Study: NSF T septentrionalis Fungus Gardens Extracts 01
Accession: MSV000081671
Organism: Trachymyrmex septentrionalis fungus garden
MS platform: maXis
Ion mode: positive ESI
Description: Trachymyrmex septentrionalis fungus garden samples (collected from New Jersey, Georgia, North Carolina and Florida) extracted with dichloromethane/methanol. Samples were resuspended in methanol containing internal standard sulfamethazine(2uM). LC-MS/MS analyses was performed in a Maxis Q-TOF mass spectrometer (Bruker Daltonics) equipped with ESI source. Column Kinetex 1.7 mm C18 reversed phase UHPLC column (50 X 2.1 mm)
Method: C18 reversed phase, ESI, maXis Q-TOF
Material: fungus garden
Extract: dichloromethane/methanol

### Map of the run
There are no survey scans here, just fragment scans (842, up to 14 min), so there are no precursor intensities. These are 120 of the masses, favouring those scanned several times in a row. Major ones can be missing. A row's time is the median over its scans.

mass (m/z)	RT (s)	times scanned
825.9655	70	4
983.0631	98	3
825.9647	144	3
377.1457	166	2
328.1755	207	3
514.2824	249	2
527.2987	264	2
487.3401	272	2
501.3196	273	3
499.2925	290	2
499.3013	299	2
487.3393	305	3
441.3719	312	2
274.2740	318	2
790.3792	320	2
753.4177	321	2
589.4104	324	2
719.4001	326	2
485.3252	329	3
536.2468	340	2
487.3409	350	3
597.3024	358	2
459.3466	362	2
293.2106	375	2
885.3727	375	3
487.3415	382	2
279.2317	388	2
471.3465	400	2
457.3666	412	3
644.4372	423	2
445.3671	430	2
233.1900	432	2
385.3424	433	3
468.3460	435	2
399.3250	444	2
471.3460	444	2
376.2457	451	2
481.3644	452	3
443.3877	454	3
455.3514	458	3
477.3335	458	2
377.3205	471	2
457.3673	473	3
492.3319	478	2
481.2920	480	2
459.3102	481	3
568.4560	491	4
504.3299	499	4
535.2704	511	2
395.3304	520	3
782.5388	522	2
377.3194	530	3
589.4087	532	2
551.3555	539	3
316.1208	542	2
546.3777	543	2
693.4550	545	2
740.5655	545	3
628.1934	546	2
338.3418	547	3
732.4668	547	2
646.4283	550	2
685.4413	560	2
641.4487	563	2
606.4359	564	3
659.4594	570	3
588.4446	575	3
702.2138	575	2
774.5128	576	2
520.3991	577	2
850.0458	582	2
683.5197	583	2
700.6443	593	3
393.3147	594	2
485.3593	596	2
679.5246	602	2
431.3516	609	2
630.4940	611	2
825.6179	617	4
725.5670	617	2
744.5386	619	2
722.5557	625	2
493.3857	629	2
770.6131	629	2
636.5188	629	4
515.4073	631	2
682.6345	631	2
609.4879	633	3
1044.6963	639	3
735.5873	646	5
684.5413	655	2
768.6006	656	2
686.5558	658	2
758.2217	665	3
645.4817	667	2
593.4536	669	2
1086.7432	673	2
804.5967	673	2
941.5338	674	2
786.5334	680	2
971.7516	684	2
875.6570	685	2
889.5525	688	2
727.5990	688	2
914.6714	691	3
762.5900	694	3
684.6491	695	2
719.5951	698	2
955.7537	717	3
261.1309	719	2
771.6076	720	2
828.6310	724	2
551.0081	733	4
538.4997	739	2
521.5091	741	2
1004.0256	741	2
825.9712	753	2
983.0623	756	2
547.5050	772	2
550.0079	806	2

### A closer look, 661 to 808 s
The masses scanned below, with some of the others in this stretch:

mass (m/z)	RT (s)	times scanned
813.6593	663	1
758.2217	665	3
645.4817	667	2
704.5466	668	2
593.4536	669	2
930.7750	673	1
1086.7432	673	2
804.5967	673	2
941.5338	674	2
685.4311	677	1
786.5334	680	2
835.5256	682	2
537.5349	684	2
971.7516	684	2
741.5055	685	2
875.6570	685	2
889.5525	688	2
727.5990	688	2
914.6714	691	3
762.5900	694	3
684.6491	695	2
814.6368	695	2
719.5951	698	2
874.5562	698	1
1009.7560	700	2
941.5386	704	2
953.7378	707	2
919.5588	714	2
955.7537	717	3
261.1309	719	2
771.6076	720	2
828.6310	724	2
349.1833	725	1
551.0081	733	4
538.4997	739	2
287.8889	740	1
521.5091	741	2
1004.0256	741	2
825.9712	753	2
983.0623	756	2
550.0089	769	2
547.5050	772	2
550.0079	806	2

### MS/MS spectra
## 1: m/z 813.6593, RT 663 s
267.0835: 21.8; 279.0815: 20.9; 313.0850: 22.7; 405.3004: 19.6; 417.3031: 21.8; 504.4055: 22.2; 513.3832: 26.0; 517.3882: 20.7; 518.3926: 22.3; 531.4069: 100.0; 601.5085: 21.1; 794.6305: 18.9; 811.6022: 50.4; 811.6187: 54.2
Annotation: Not annotated.

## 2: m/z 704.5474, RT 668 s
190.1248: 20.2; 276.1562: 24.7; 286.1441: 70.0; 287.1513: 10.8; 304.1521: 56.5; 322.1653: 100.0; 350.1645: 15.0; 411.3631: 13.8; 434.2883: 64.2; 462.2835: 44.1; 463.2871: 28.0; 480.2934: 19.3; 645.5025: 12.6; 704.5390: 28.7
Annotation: Ranked ion formulas (unconfirmed): C42H74NO7+ 0.24.

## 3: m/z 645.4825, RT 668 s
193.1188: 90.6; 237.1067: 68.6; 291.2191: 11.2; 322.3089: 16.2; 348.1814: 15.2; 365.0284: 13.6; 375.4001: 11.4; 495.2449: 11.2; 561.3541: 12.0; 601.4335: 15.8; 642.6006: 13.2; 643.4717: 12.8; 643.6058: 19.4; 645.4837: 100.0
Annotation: Ranked ion formulas (unconfirmed): C38H65N2O6+ 0.16.

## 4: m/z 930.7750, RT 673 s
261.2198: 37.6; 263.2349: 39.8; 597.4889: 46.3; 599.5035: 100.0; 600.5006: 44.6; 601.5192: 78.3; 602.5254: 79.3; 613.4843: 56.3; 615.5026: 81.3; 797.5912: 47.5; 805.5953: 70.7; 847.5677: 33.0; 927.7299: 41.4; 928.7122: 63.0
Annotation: Best ion formula, uncertain: C57H104NO8+. The call may need more than this one scan.

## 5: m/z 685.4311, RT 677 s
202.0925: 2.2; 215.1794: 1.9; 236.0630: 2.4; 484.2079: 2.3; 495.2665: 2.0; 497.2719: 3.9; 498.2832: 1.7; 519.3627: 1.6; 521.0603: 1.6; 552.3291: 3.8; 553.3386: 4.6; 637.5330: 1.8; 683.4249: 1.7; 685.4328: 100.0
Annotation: Best ion formula, uncertain: C42H63NaO4P+. Another ion of the same compound would help confirm this.

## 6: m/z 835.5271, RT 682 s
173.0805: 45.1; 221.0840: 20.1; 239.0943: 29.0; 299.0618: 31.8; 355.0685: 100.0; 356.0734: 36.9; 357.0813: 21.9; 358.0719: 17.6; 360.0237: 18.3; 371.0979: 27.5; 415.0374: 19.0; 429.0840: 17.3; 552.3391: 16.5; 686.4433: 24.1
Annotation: Reads as siloxane background ion. This scan alone may not settle the call. Estimated probability 0.93.

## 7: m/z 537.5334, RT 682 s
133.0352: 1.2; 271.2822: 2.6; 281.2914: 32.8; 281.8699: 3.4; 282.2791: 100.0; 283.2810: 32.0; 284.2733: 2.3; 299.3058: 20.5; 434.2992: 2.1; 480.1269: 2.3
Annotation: [M+H]+ of C34H68N2O2; a weak lead is N-[2-(hexadecanoylamino)ethyl]hexadecanamide, CCCCCCCCCCCCCCCC(=O)NCCNC(=O)CCCCCCCCCCCCCCC or something close to it. This scan alone may not settle the call. Estimated probability 0.59.

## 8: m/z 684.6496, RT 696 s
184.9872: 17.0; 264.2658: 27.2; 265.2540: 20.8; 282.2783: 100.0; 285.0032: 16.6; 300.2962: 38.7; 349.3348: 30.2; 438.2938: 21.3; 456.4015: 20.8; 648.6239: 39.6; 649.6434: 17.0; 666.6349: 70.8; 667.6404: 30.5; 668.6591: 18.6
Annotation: Likely formula C42H85NO5 ([M+H]+, ion C42H86NO5+).

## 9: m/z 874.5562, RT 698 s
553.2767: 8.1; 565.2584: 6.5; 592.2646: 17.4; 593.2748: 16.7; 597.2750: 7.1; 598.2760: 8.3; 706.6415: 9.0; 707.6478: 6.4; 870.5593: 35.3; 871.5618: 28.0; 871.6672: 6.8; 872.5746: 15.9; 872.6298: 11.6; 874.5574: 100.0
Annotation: Best ion formula, uncertain: C47H82NNaO10P+. Another ion of the same compound would help confirm this.

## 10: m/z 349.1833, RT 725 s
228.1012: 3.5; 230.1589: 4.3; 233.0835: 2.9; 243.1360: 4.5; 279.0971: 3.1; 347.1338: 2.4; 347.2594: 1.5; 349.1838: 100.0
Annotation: Best ion formula, uncertain: C18H23F2N4O+. Estimated probability 0.58.

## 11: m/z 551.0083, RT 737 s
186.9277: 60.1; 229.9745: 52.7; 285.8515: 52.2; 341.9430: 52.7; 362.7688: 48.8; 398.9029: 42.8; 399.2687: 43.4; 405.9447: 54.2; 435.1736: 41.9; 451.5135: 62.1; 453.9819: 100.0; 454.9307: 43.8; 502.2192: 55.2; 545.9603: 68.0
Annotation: Reads as inorganic or metal-containing ion. Estimated probability 0.65.

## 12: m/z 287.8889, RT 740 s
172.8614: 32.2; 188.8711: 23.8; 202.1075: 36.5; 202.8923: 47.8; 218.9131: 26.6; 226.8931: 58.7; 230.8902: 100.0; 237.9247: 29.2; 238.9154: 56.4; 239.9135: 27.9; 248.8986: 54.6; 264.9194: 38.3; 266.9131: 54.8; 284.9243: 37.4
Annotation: Reads as inorganic or metal-containing ion. Estimated probability 0.65.

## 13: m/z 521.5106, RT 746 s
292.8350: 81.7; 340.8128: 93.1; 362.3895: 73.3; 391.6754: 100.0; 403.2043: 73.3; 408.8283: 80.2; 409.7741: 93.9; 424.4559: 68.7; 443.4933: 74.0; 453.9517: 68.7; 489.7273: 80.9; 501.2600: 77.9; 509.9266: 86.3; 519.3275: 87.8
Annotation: Reads as inorganic or metal-containing ion. Estimated probability 0.65.

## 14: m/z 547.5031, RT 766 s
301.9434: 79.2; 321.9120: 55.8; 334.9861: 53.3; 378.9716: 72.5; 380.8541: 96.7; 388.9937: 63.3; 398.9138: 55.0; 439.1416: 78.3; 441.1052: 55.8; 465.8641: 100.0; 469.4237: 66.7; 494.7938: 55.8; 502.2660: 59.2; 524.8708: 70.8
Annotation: Reads as inorganic or metal-containing ion. Estimated probability 0.65.

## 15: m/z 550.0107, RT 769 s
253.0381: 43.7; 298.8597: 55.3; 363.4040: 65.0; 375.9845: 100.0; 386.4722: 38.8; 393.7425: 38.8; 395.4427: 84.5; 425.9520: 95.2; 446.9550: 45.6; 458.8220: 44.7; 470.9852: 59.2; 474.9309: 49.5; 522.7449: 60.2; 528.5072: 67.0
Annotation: Reads as inorganic or metal-containing ion. Estimated probability 0.65.

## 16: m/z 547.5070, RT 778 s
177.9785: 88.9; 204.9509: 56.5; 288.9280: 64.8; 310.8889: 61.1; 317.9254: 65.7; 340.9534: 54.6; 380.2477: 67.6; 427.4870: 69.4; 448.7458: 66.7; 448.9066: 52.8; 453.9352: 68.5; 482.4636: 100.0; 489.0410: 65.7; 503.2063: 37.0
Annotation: Reads as inorganic or metal-containing ion. Estimated probability 0.65.

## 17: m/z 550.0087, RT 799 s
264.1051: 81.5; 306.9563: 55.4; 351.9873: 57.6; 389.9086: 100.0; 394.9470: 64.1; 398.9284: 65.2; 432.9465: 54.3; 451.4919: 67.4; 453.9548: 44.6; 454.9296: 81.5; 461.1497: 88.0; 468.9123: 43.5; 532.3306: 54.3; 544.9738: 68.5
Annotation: Reads as inorganic or metal-containing ion. Estimated probability 0.65.

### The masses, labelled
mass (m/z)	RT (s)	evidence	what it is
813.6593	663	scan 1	unknown
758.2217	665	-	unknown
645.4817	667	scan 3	unknown
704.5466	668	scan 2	unknown
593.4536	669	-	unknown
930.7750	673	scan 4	tentatively C57H104NO8+
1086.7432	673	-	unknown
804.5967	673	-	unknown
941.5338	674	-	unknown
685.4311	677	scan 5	tentatively C42H63NaO4P+
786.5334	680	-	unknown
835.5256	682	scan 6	probably a siloxane background ion
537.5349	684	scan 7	tentatively N-[2-(hexadecanoylamino)ethyl]hexadecanamide or an isomer, C34H68N2O2 [M+H]+, usually a lab contaminant
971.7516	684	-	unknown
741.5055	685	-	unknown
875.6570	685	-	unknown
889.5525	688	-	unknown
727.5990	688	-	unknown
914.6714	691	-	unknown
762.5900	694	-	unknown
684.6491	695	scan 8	probably C42H85NO5 [M+H]+
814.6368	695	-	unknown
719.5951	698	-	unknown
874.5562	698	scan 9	tentatively C47H82NNaO10P+
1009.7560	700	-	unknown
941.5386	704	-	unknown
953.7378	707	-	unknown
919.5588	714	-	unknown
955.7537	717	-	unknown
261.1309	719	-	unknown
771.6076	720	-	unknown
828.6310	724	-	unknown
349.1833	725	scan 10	tentatively C18H23F2N4O+
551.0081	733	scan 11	probably an inorganic or metal-containing ion
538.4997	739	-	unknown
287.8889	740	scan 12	probably an inorganic or metal-containing ion
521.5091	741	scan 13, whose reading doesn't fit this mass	unknown
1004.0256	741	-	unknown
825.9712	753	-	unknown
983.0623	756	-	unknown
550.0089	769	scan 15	probably an inorganic or metal-containing ion
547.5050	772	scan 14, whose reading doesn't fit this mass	unknown
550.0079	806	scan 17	probably an inorganic or metal-containing ion